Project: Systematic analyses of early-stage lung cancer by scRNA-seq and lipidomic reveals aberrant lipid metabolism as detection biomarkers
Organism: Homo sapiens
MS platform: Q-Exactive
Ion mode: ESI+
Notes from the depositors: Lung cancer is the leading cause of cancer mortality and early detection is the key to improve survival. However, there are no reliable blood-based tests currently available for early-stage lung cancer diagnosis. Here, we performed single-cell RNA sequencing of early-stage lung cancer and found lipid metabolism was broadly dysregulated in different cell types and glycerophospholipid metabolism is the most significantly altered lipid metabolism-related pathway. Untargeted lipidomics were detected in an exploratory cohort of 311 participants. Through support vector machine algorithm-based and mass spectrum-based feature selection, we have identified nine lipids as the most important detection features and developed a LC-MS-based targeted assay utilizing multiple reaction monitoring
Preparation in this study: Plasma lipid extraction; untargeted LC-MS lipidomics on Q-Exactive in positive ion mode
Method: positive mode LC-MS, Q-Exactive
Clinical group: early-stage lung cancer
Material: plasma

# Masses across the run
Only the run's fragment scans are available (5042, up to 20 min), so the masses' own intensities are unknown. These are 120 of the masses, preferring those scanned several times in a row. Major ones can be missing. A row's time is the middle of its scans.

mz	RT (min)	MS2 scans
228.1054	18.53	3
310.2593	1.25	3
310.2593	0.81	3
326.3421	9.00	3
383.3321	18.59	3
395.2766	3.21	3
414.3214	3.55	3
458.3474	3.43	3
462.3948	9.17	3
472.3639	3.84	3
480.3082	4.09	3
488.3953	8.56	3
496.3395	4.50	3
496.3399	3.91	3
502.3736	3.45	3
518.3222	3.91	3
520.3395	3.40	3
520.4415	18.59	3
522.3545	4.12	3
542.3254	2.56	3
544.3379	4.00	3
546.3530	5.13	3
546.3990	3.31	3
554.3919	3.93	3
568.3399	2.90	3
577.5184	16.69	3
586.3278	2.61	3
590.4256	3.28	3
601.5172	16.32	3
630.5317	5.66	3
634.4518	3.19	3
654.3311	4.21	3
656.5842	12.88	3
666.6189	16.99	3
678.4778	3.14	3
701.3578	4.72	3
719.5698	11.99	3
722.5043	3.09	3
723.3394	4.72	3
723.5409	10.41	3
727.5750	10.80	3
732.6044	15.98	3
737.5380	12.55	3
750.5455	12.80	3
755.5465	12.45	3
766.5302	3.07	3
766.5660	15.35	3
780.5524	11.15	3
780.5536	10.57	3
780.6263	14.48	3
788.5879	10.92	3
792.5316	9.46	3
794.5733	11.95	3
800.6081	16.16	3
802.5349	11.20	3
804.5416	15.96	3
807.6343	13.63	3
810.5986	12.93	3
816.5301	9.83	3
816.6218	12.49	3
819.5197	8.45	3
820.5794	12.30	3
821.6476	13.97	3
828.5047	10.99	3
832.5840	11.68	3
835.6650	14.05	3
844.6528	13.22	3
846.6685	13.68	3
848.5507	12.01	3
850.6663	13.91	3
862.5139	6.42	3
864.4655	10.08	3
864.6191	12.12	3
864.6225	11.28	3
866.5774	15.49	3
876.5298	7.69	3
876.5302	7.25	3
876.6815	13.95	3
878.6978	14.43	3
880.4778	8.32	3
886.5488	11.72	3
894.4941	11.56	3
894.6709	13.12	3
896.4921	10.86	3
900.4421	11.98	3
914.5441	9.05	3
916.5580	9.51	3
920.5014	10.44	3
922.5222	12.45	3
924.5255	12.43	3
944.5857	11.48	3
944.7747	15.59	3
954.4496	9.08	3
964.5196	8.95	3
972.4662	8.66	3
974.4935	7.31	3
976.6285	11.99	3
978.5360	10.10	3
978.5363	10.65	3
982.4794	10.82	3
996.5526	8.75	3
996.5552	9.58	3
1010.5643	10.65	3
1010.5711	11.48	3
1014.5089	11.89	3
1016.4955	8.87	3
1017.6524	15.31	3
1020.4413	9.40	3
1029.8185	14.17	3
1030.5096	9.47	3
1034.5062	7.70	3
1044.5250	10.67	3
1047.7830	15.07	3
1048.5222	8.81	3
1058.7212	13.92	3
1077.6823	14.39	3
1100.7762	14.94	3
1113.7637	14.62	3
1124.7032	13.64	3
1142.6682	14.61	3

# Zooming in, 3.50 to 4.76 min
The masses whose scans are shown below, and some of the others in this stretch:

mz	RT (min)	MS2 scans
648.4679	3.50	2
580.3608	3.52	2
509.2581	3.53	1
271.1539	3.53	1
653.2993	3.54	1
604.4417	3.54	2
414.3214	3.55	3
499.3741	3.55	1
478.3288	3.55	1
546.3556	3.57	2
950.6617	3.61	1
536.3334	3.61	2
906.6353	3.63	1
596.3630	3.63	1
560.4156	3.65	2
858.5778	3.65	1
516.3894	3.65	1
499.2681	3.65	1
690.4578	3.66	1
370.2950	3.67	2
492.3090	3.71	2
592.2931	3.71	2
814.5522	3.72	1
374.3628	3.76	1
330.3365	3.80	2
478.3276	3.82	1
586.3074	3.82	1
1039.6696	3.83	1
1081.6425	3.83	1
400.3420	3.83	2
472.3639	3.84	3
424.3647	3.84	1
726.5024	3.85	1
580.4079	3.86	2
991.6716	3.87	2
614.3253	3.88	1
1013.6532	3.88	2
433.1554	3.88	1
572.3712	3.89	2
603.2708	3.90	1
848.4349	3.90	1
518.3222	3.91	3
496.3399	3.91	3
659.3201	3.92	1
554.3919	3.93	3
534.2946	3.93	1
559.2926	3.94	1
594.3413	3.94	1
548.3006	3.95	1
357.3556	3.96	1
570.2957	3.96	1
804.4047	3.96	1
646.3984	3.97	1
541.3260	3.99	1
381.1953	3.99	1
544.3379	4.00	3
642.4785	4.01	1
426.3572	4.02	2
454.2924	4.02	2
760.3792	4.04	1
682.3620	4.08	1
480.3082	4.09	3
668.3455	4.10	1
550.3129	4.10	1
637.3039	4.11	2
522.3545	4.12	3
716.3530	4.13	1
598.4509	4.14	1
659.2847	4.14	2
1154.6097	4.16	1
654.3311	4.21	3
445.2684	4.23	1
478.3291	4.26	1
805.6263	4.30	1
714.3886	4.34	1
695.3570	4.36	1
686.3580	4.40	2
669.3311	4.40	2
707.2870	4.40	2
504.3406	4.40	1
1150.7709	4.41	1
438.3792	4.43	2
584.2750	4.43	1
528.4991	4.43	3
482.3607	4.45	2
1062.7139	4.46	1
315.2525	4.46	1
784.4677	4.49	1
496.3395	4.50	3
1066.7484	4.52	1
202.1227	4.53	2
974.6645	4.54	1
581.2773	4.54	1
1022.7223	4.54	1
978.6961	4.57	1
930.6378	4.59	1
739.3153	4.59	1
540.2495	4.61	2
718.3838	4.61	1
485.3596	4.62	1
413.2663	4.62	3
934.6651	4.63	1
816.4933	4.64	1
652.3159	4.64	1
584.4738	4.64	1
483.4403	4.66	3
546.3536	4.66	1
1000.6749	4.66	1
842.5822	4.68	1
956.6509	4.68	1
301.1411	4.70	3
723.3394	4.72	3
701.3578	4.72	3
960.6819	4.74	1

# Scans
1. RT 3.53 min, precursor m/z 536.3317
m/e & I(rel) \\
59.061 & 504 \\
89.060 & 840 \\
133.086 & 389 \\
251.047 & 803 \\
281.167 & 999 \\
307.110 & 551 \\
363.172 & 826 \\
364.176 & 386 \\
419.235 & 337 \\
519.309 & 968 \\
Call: Best ion formula, uncertain: C24H52NNaO8P+. Another ion of the same compound would help confirm this. Confidence 0.51.
Peaks:
- 89.060 = C4H9O2+
- 133.086 = C6H13O3+
- 519.309 = C24H49NaO8P+ (loss of NH3)

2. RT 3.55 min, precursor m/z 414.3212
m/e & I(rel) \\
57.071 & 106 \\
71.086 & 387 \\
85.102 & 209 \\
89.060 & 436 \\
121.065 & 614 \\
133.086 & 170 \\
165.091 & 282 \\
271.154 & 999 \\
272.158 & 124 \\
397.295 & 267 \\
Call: Likely formula C23H40O5 ([M+NH4]+, ion C23H44NO5+). Confidence 0.97.
Peaks:
- 57.071 = C4H9+
- 71.086 = C5H11+
- 85.102 = C6H13+
- 121.065 = C8H9O+
- 165.091 = C10H13O2+
- 271.154 = C14H23O5+ (loss of C9H21N)
- 397.295 = C23H41O5+ (loss of NH3)

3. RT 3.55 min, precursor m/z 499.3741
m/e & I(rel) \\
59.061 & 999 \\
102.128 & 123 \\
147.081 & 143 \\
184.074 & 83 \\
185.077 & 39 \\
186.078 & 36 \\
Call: Best ion formula, uncertain: C27H51N2O6+. Another ion of the same compound would help confirm this. Confidence 0.76.
Peaks:
- 59.061 = C2H7N2+
- 102.128 = C6H16N+
- 147.081 = C10H11O+

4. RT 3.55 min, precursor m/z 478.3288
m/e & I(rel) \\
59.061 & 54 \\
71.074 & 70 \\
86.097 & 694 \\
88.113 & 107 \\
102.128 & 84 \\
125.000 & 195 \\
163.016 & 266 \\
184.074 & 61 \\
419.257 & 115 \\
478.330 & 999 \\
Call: Likely the lipid LPC 16:0 (C24H50NO7P, [M+H-H2O]+). Confidence 0.80.
Peaks:
- 86.097 = C5H12N+
- 88.113 = C5H14N+
- 102.128 = C6H16N+
- 125.000 = C2H6O4P+
- 163.016 = C5H8O4P+
- 184.074 = C5H15NO4P+
- 419.257 = C21H40O6P+ (loss of C3H9N)
- 478.330 = precursor

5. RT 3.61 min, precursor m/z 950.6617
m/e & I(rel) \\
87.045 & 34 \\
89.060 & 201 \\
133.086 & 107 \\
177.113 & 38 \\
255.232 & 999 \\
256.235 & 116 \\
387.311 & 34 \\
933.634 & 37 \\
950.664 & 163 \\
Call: Likely CCCCCCCCCCCCCC(=O)OCCOCCOCCOCCOCCOCCOCCOCCOCCOCCOCCOCCOCCOCCOCCOCCO or a close isomer (C46H92O18, [M+NH4]+). Confidence 0.74. Likely class: Fatty Acyls.
Peaks:
- 89.060 = C4H9O2+
- 133.086 = C6H13O3+
- 255.232 = C16H31O2+
- 950.664 = precursor

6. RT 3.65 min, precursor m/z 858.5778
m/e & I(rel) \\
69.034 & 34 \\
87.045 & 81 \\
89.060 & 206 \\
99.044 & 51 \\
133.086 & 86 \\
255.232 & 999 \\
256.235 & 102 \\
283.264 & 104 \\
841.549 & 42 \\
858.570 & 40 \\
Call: By mass alone: 89.060 C4H9O2+, 87.045 C4H7O2+. Possible markers: 89.060 (polyethylene glycol unit). Formula: undetermined. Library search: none.

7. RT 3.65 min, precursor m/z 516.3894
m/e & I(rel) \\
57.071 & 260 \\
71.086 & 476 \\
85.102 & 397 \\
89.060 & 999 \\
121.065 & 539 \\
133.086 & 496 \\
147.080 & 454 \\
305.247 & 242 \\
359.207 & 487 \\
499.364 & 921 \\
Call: Ion formula C28H54NO7+; adduct and structure open. Confidence 0.99.
Peaks:
- 57.071 = C4H9+
- 71.086 = C5H11+
- 85.102 = C6H13+
- 121.065 = C8H9O+
- 147.080 = C10H11O+
- 359.207 = C18H31O7+ (loss of C10H23N)
- 499.364 = C28H51O7+ (loss of NH3)

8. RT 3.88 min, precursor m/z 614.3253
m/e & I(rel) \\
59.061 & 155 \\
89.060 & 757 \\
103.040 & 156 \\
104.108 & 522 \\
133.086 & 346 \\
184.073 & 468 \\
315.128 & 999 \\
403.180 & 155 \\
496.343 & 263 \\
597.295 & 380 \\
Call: By mass alone: 104.108 C5H14NO+, 103.040 C4H7O3+, 89.060 C4H9O2+, 59.061 C2H7N2+. Possible markers: 104.108 (choline), 89.060 (polyethylene glycol unit). Ranked ion formulas (unconfirmed): C29H48N3O11+ 0.12. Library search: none.

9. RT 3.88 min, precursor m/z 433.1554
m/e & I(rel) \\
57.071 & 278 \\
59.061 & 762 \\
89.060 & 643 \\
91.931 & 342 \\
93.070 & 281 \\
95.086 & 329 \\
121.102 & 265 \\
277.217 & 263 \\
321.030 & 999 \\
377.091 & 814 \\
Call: By mass alone: 121.102 C9H13+, 95.086 C7H11+, 93.070 C7H9+, 89.060 C4H9O2+, 59.061 C2H7N2+, 57.071 C4H9+. Possible markers: 89.060 (polyethylene glycol unit). Formula: undetermined. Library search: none.

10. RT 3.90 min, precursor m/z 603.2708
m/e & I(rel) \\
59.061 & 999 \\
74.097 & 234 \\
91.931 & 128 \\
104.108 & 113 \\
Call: By mass alone: 104.108 C5H14NO+, 74.097 C4H12N+, 59.061 C2H7N2+. Formula: undetermined. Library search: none.

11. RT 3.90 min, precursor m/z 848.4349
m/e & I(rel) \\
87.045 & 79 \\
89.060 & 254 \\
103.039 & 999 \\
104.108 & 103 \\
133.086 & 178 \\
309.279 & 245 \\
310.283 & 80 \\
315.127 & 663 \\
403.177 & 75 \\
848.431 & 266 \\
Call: By mass alone: 104.108 C5H14NO+, 103.039 C4H7O3+, 89.060 C4H9O2+, 87.045 C4H7O2+. Possible markers: 89.060 (polyethylene glycol unit). Formula: undetermined. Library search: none.

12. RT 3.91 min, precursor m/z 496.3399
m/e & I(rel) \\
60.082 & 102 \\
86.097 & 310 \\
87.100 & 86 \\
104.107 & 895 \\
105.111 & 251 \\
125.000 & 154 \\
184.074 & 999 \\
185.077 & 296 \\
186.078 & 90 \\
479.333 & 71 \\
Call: LPC 16:0, C24H50NO7P, [M+H]+; lysophosphatidylcholine by its class-specific fragments.
Peaks:
- 60.082 = C3H10N+
- 86.097 = C5H12N+
- 104.107 = C5H14NO+
- 125.000 = C2H6O4P+
- 184.074 = C5H15NO4P+

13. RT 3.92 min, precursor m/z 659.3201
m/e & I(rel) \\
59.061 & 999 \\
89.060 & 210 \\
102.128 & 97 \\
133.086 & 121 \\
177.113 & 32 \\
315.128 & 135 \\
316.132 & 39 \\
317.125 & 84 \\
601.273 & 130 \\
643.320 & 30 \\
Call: By mass alone: 102.128 C6H16N+, 89.060 C4H9O2+, 59.061 C2H7N2+. Possible markers: 89.060 (polyethylene glycol unit). Formula: undetermined. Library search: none.

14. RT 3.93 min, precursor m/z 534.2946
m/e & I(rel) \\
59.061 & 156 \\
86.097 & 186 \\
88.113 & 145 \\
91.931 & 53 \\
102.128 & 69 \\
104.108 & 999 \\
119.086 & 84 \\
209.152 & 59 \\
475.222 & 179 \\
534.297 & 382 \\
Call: Appears at about the same time as scan 12, and together they fit one molecule, C24H50NO7P, as [M+H]+ there and [M+K]+ here. Likely the lipid LPC 16:0 (C24H50NO7P, [M+K]+). Confidence 0.83.
Peaks:
- 86.097 = C5H12N+
- 88.113 = C5H14N+
- 102.128 = C6H16N+
- 104.108 = C5H14NO+
- 119.086 = C9H11+
- 475.222 = C21H41KO7P+ (loss of C3H9N)
- 534.297 = precursor

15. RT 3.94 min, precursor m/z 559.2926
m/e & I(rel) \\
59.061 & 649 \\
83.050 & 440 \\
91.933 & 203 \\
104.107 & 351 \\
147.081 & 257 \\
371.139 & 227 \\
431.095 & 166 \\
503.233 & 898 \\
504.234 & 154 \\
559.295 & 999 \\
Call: Neutral losses: C4H8 to 503.233. By mass alone: 104.107 C5H14NO+, 83.050 C5H7O+, 59.061 C2H7N2+. Possible markers: 104.107 (choline). Formula: undetermined. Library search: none.

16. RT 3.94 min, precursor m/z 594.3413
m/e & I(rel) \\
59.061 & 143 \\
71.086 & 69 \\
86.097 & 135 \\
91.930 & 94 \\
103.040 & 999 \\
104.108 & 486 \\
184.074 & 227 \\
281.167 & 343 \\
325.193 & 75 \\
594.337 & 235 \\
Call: By mass alone: 104.108 C5H14NO+, 103.040 C4H7O3+, 86.097 C5H12N+, 71.086 C5H11+, 59.061 C2H7N2+. Possible markers: 104.108 (choline). Ranked ion formulas (unconfirmed): C28H53NO10P+ 0.44. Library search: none.

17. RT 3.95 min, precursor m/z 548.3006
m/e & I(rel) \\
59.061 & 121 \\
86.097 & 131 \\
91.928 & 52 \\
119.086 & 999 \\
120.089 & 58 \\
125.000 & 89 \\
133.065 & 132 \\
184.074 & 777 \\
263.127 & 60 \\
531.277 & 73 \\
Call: By mass alone: 119.086 C9H11+, 86.097 C5H12N+, 59.061 C2H7N2+. Ranked ion formulas (unconfirmed): C23H40F2N7O6+ 0.46. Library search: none.

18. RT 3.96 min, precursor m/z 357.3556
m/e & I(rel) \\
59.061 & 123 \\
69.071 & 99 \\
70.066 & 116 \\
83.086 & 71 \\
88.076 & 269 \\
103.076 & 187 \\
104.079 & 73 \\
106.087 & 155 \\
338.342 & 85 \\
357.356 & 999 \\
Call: Best ion formula, uncertain: C22H46NO2+. The selected precursor is its M+1 isotope peak. Confidence 0.64.

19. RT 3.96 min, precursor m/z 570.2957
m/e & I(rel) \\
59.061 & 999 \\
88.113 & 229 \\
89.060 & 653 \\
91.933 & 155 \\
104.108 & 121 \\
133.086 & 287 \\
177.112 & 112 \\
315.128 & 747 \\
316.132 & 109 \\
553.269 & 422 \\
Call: Neutral losses: NH3 to 553.269. By mass alone: 104.108 C5H14NO+, 89.060 C4H9O2+, 88.113 C5H14N+, 59.061 C2H7N2+. Possible markers: 89.060 (polyethylene glycol unit). Formula: undetermined. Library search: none.

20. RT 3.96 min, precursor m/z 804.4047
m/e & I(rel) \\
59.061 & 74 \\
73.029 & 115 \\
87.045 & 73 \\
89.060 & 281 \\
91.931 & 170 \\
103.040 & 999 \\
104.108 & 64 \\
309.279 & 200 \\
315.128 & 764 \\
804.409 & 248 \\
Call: By mass alone: 104.108 C5H14NO+, 103.040 C4H7O3+, 89.060 C4H9O2+, 87.045 C4H7O2+, 73.029 C3H5O2+, 59.061 C2H7N2+. Possible markers: 89.060 (polyethylene glycol unit). Formula: undetermined. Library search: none.

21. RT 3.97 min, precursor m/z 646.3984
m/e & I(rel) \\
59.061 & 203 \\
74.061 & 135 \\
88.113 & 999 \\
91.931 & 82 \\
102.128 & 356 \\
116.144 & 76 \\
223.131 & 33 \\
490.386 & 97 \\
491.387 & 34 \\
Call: By mass alone: 116.144 C7H18N+, 102.128 C6H16N+, 88.113 C5H14N+, 74.061 C3H8NO+, 59.061 C2H7N2+. Formula: undetermined. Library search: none.

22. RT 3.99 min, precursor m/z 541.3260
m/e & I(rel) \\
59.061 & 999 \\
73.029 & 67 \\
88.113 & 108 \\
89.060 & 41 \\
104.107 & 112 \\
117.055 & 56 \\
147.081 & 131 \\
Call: Best ion formula, uncertain: C27H51NaO7P+. Another ion of the same compound would help confirm this. Some main peaks are unassigned, so the spectrum may be mixed.

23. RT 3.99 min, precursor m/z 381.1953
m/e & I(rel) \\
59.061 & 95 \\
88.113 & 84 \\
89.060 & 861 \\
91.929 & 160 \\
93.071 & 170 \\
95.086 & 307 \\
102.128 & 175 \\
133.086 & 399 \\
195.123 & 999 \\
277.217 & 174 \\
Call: By mass alone: 102.128 C6H16N+, 95.086 C7H11+, 93.071 C7H9+, 89.060 C4H9O2+, 88.113 C5H14N+, 59.061 C2H7N2+. Possible markers: 89.060 (polyethylene glycol unit). Formula: undetermined. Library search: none.

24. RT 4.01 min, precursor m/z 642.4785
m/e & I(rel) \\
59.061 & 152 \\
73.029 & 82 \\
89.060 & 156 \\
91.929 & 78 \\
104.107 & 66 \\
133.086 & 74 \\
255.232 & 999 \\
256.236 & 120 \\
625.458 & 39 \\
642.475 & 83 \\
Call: [M+NH4]+ of C32H64O11; a weak lead is CCCCCCCCCCCCCC(=O)OCCOCCOCCOCCOCCOCCOCCOCCOCCO or something close to it. Confidence 0.69. Likely class: Fatty Acyls.
Peaks:
- 73.029 = C3H5O2+
- 89.060 = C4H9O2+
- 133.086 = C6H13O3+
- 255.232 = C16H31O2+
- 642.475 = precursor

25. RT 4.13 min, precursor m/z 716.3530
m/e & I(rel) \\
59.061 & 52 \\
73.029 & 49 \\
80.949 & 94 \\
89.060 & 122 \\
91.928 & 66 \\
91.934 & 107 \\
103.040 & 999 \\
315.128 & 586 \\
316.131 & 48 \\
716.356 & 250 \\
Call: C39H45F3N7O3+ fits the precursor's mass; [M+H]+ of C39H44F3N7O3. Structure not assigned.
Peaks:
- 59.061 = C2H7N2+
- 73.029 = C3H5O2+
- 103.040 = C4H7O3+
- 716.356 = precursor

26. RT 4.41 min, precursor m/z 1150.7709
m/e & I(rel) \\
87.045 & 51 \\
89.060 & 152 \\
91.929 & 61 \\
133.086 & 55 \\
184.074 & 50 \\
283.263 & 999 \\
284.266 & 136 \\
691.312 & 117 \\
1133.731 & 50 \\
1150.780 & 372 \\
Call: By mass alone: 89.060 C4H9O2+, 87.045 C4H7O2+. Possible markers: 89.060 (polyethylene glycol unit). Formula: undetermined. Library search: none.

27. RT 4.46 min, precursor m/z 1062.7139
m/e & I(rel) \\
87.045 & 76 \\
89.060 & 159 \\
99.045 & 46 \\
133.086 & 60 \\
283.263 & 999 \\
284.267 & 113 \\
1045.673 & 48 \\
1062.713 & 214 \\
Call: By mass alone: 89.060 C4H9O2+, 87.045 C4H7O2+. Possible markers: 89.060 (polyethylene glycol unit). Formula: undetermined. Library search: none.

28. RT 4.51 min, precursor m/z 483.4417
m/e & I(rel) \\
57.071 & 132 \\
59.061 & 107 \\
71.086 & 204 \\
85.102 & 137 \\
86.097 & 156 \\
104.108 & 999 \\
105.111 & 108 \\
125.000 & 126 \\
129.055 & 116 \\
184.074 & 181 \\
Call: By mass alone: 104.108 C5H14NO+, 86.097 C5H12N+, 85.102 C6H13+, 71.086 C5H11+, 59.061 C2H7N2+, 57.071 C4H9+. Possible markers: 104.108 (choline). Formula: undetermined. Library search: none.

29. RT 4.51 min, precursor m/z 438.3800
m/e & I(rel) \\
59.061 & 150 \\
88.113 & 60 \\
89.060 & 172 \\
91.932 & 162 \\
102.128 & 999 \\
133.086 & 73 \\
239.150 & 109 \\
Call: Best ion formula, uncertain: C23H52NO6+. Confidence 0.76. Likely class: Organooxygen compounds.
Peaks:
- 239.150 = C10H23O6+ (loss of C13H29N)

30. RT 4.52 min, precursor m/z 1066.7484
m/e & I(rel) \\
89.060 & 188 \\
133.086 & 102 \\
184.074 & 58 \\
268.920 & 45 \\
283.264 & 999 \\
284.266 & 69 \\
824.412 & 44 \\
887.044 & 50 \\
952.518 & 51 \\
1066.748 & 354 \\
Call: Likely formula C52H104O20 ([M+NH4]+, ion C52H108NO20+). Confidence 0.81.
Peaks:
- 89.060 = C4H9O2+
- 133.086 = C6H13O3+
- 283.264 = C18H35O2+
- 1066.748 = precursor
Possible structures for C52H104O20 [M+NH4]+ (probability):
- CCCCCCCCCCCCCCCC(=O)OCCOCCOCCOCCOCCOCCOCCOCCOCCOCCOCCOCCOCCOCCOCCOCCOCCOCCO (in silico), p=0.20
- something else, p=0.80

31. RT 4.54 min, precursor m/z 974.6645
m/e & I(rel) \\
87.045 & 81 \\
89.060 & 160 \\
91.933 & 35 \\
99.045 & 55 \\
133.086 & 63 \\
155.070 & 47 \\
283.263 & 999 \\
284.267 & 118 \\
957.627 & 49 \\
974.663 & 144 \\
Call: By mass alone: 99.045 C5H7O2+, 89.060 C4H9O2+, 87.045 C4H7O2+. Possible markers: 89.060 (polyethylene glycol unit). Formula: undetermined. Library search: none.

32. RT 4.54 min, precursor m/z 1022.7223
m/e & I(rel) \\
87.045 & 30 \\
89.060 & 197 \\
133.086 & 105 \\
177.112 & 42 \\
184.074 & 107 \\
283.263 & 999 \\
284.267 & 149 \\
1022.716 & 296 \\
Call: Likely formula C50H100O19 ([M+NH4]+, ion C50H104NO19+). Confidence 0.88.
Peaks:
- 89.060 = C4H9O2+
- 133.086 = C6H13O3+
- 177.112 = C8H17O4+
- 283.263 = C18H35O2+
- 1022.716 = precursor
Possible structures for C50H100O19 [M+NH4]+ (probability):
- CCCCCCCCCCCCCCCC(=O)OCCOCCOCCOCCOCCOCCOCCOCCOCCOCCOCCOCCOCCOCCOCCOCCOCCO (in silico), p=0.18
- something else, p=0.82

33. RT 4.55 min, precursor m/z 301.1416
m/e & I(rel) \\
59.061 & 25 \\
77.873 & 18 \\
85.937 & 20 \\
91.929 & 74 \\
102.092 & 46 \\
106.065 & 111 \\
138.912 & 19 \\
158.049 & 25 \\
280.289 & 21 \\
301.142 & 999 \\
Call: By mass alone: 106.065 C7H8N+, 59.061 C2H7N2+. Formula: undetermined. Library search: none.

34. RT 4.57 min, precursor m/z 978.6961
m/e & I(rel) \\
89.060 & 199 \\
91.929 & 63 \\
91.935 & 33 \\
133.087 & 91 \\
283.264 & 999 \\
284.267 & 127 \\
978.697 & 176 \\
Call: Likely formula C48H96O18 ([M+NH4]+, ion C48H100NO18+). Confidence 0.90.
Peaks:
- 89.060 = C4H9O2+
- 133.087 = C6H13O3+
- 283.264 = C18H35O2+
- 978.697 = precursor
Possible structures for C48H96O18 [M+NH4]+ (probability):
- CCCCCCCCCCCCCCCC(=O)OCCOCCOCCOCCOCCOCCOCCOCCOCCOCCOCCOCCOCCOCCOCCOCCO (in silico), p=0.22
- something else, p=0.78

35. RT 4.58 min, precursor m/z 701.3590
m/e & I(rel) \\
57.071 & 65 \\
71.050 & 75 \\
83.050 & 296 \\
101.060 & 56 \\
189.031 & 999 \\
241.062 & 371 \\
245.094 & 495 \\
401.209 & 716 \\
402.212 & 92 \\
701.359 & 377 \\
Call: Best ion formula, uncertain: C35H59O10P2+. Confidence 0.75.
Peaks:
- 57.071 = C4H9+
- 71.050 = C4H7O+
- 83.050 = C5H7O+
- 101.060 = C5H9O2+
- 189.031 = C7H10O4P+
- 241.062 = C11H14O4P+
- 245.094 = C11H18O4P+
- 401.209 = C20H34O6P+
- 701.359 = precursor

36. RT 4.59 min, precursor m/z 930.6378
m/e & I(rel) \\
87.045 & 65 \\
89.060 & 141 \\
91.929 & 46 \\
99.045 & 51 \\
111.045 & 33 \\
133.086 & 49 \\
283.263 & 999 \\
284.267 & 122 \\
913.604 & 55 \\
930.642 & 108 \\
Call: Best ion formula, uncertain: C46H92NO17+. Confidence 0.50.
Peaks:
- 87.045 = C4H7O2+
- 89.060 = C4H9O2+
- 99.045 = C5H7O2+
- 133.086 = C6H13O3+
- 283.263 = C18H35O2+
- 930.642 = precursor
Possible structures for C46H88O17 [M+NH4]+ (probability):
- CCCCCCCCCCCCCCCC(=O)OCCOCCOCCOCCOCCOCCOCCOCCOCCOCCOCCOCCOC(=O)CCCCC(=O)O, p=0.18
- something else, p=0.82

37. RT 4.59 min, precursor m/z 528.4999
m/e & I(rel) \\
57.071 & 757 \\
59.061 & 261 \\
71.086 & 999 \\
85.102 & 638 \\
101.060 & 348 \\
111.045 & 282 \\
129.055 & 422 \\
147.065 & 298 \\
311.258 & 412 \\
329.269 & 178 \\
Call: Likely formula C32H62O4 ([M+NH4]+, ion C32H66NO4+). Confidence 0.89. Likely class: Fatty Acyls.
Peaks:
- 57.071 = C4H9+
- 71.086 = C5H11+
- 85.102 = C6H13+
- 101.060 = C5H9O2+
- 111.045 = C6H7O2+
- 129.055 = C6H9O3+
- 147.065 = C6H11O4+
- 329.269 = C19H37O4+ (loss of C13H29N)
Possible structures for C32H62O4 [M+NH4]+ (probability):
- bis(11-methyldodecyl) hexanedioate, CC(C)CCCCCCCCCCOC(=O)CCCCC(=O)OCCCCCCCCCCC(C)C, p=0.16
- ditridecyl hexanedioate, CCCCCCCCCCCCCOC(=O)CCCCC(=O)OCCCCCCCCCCCCC, p=0.12
- something else, p=0.72

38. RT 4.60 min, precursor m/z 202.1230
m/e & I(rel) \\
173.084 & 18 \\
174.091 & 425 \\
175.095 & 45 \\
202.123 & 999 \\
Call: Tentatively 6-ethoxy-2,4-dimethylquinoline, CCOc1ccc2nc(C)cc(C)c2c1 (C13H15NO, [M+H]+). Confidence 0.67. Likely class: Quinolines and derivatives.
Peaks:
- 174.091 = C11H12NO+ (loss of C2H4)
- 202.123 = precursor
Possible structures for C13H15NO [M+H]+ (probability):
- 6-ethoxy-2,4-dimethylquinoline, CCOc1ccc2nc(C)cc(C)c2c1, p=0.67
- something else, p=0.33

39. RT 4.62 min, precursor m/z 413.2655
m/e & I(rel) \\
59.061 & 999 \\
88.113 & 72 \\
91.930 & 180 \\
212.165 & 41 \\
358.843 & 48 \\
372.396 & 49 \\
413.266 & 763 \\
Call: Ion formula C24H38NaO4+; adduct and structure open. A better scan would help confirm this. Some main peaks are unassigned, so the spectrum may be mixed.

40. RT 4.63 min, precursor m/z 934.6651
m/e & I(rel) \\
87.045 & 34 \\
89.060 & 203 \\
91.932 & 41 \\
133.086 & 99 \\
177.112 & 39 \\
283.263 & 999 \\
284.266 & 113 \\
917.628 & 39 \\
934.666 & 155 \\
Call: Likely CCCCCCCCCCCCCCCC(=O)OCCOCCOCCOCCOCCOCCOCCOCCOCCOCCOCCOCCOCCOCCOCCO or a close isomer (C46H92O17, [M+NH4]+). Confidence 0.71. Likely class: Fatty Acyls.
Peaks:
- 89.060 = C4H9O2+
- 133.086 = C6H13O3+
- 283.263 = C18H35O2+
- 934.666 = precursor

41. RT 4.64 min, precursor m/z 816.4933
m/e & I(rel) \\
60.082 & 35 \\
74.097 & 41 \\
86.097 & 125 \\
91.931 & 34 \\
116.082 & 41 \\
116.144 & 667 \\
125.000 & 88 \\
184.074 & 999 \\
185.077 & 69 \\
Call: By mass alone: 116.144 C7H18N+, 86.097 C5H12N+. Formula: undetermined. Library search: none.

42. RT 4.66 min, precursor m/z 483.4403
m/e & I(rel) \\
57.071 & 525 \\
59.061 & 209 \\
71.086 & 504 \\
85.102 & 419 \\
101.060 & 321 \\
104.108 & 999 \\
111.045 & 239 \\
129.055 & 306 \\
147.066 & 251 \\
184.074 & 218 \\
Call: By mass alone: 104.108 C5H14NO+, 85.102 C6H13+, 71.086 C5H11+, 59.061 C2H7N2+, 57.071 C4H9+. Possible markers: 104.108 (choline). Formula: undetermined. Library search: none.

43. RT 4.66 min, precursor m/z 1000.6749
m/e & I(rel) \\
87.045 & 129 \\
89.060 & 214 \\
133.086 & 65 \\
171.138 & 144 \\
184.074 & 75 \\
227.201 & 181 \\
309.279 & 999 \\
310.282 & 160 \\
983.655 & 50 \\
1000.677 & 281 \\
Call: Best ion formula, uncertain: C48H99NNaO18+. Another ion of the same compound would help confirm this. Confidence 0.71.
Peaks:
- 87.045 = C4H7O2+
- 89.060 = C4H9O2+
- 133.086 = C6H13O3+
- 171.138 = C10H19O2+
- 227.201 = C14H27O2+
- 983.655 = C48H96NaO18+ (loss of NH3)
- 1000.677 = precursor

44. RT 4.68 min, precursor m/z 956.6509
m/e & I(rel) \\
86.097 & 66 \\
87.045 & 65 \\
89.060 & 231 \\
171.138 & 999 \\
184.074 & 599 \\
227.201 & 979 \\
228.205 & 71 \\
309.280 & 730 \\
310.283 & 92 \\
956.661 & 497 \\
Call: By mass alone: 89.060 C4H9O2+, 87.045 C4H7O2+, 86.097 C5H12N+. Possible markers: 89.060 (polyethylene glycol unit). Formula: undetermined. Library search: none.

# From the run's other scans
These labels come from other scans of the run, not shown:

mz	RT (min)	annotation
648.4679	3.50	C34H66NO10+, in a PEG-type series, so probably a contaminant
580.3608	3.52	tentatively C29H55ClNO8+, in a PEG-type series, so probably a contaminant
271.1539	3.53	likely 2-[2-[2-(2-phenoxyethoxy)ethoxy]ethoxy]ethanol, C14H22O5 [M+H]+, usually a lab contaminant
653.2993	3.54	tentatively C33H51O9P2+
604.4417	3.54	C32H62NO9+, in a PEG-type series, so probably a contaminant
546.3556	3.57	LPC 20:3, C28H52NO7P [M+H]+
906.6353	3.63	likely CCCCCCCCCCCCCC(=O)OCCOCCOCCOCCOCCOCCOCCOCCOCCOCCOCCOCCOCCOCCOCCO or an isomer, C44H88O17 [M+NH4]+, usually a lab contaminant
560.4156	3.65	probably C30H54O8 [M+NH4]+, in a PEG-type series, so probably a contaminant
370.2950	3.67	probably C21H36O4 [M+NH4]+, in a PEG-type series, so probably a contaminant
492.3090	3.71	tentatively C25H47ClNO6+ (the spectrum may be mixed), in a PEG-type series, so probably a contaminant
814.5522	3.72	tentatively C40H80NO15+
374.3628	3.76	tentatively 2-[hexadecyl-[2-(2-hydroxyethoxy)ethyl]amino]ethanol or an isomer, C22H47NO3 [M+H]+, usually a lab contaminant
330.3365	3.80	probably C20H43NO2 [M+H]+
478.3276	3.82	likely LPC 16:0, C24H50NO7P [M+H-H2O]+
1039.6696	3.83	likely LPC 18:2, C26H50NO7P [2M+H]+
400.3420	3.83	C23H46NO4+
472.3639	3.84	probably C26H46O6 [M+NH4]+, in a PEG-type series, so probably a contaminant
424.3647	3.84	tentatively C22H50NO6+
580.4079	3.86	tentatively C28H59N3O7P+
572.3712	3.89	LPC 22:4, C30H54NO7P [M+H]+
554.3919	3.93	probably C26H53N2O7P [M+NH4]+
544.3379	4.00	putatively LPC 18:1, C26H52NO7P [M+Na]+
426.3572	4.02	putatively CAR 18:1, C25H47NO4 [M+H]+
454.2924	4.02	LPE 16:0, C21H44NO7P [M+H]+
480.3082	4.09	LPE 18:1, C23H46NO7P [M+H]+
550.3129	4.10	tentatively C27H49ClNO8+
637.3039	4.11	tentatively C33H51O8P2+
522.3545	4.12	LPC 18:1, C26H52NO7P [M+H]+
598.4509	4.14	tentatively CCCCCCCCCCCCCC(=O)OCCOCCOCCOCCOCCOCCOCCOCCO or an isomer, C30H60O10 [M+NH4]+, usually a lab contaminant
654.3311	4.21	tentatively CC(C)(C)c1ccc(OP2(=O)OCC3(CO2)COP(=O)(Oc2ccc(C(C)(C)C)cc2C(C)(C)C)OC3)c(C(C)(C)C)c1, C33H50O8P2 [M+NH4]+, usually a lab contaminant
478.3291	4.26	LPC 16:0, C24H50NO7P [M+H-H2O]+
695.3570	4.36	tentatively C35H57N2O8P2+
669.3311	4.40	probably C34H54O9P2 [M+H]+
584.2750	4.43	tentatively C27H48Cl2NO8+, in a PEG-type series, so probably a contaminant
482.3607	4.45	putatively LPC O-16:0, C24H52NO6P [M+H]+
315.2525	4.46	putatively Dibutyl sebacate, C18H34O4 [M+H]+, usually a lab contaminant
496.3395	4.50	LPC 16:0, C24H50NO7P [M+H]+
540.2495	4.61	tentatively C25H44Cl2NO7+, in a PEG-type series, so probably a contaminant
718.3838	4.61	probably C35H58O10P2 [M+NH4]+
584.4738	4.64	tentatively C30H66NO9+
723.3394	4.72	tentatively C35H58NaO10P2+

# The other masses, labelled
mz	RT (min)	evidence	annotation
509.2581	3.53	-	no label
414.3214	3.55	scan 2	probably C23H40O5 [M+NH4]+, in a PEG-type series, so probably a contaminant
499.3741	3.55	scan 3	tentatively C27H51N2O6+
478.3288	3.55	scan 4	likely LPC 16:0, C24H50NO7P [M+H-H2O]+
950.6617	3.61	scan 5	likely CCCCCCCCCCCCCC(=O)OCCOCCOCCOCCOCCOCCOCCOCCOCCOCCOCCOCCOCCOCCOCCOCCO or an isomer, C46H92O18 [M+NH4]+, usually a lab contaminant
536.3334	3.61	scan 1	tentatively C24H52NNaO8P+, in a PEG-type series, so probably a contaminant
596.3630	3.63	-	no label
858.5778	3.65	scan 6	no label
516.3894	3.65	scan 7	C28H54NO7+, in a PEG-type series, so probably a contaminant
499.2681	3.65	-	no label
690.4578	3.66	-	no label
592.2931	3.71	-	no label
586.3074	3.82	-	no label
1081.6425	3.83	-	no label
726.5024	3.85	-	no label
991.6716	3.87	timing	probably [2M+H]+ of the molecule that gives 496.3399 (LPC 16:0)
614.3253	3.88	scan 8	no label
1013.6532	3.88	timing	probably [2M+Na]+ of the molecule that gives 496.3399 (LPC 16:0)
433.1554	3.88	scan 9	no label
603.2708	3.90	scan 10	no label
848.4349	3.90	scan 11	no label
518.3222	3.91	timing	probably [M+Na]+ of the molecule that gives 496.3399 (LPC 16:0)
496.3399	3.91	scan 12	LPC 16:0, C24H50NO7P [M+H]+
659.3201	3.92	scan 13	no label
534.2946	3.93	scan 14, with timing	probably [M+K]+ of the molecule that gives 496.3399 (LPC 16:0)
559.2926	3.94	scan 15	no label
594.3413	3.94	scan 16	no label
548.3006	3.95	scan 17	no label
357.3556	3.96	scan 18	perhaps an isotope peak of C22H46NO2+
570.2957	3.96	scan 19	no label
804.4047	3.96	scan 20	no label
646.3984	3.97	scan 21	no label
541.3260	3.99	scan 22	tentatively C27H51NaO7P+ (the spectrum may be mixed)
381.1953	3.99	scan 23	no label
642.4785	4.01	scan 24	tentatively CCCCCCCCCCCCCC(=O)OCCOCCOCCOCCOCCOCCOCCOCCOCCO or an isomer, C32H64O11 [M+NH4]+, usually a lab contaminant
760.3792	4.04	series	likely a PEG-type polymer or detergent, one of a series 44.026 Da apart in neutral mass
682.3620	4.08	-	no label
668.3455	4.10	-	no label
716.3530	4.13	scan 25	probably C39H44F3N7O3 [M+H]+
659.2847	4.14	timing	probably [M+Na]+ of the molecule that gives 654.3311 (C33H50O8P2), usually a lab contaminant
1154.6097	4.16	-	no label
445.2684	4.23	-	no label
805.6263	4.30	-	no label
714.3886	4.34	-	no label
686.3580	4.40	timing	probably [M+NH4]+ of the molecule that gives 669.3311 (C34H54O9P2)
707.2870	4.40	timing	probably [M+K]+ of the molecule that gives 669.3311 (C34H54O9P2)
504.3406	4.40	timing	probably [M+Na]+ of the molecule that gives 482.3607 (putatively LPC O-16:0)
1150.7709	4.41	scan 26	no label
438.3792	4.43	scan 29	tentatively C23H52NO6+
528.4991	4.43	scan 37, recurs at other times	probably C32H62O4 [M+NH4]+ (perhaps background, or a peak's tail)
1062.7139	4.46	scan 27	no label
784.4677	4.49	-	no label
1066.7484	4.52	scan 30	probably C52H104O20 [M+NH4]+
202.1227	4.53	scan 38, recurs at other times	tentatively 6-ethoxy-2,4-dimethylquinoline, C13H15NO [M+H]+ (perhaps background, or a peak's tail)
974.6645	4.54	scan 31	no label
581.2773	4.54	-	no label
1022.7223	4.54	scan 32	probably C50H100O19 [M+NH4]+
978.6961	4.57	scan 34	probably C48H96O18 [M+NH4]+
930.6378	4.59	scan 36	tentatively C46H92NO17+
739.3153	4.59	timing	probably [M+K]+ of the molecule that gives 718.3838 (C35H58O10P2)
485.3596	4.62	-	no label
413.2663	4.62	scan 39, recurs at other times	probably C24H38NaO4+ (the spectrum may be mixed) (perhaps background, or a peak's tail)
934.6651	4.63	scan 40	likely CCCCCCCCCCCCCCCC(=O)OCCOCCOCCOCCOCCOCCOCCOCCOCCOCCOCCOCCOCCOCCOCCO or an isomer, C46H92O17 [M+NH4]+, usually a lab contaminant
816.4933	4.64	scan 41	no label
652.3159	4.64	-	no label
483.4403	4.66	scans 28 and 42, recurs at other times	no label (perhaps background, or a peak's tail)
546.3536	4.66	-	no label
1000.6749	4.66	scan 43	tentatively C48H99NNaO18+
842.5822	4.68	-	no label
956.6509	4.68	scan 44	no label
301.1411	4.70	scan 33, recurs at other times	no label (perhaps background, or a peak's tail)
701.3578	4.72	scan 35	tentatively C35H59O10P2+
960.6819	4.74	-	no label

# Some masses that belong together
- At 3.91 min, 5 masses probably come from one molecule, LPC 16:0 (C24H50NO7P): 496.3399 [M+H]+, 518.3222 [M+Na]+, 534.2946 [M+K]+, 991.6716 [2M+H]+ and 1013.6532 [2M+Na]+.
- At 4.21 min, 2 masses probably come from one molecule, tentatively CC(C)(C)c1ccc(OP2(=O)OCC3(CO2)COP(=O)(Oc2ccc(C(C)(C)C)cc2C(C)(C)C)OC3)c(C(C)(C)C)c1 (C33H50O8P2), usually a lab contaminant: 654.3311 [M+NH4]+ and 659.2847 [M+Na]+.
- At 4.40 min, 3 masses probably come from one molecule, C34H54O9P2: 669.3311 [M+H]+, 686.3580 [M+NH4]+ and 707.2870 [M+K]+.
- At 4.45 min, 2 masses probably come from one molecule, putatively LPC O-16:0 (C24H52NO6P): 482.3607 [M+H]+ and 504.3406 [M+Na]+.
- At 4.61 min, 2 masses probably come from one molecule, C35H58O10P2: 718.3838 [M+NH4]+ and 739.3153 [M+K]+.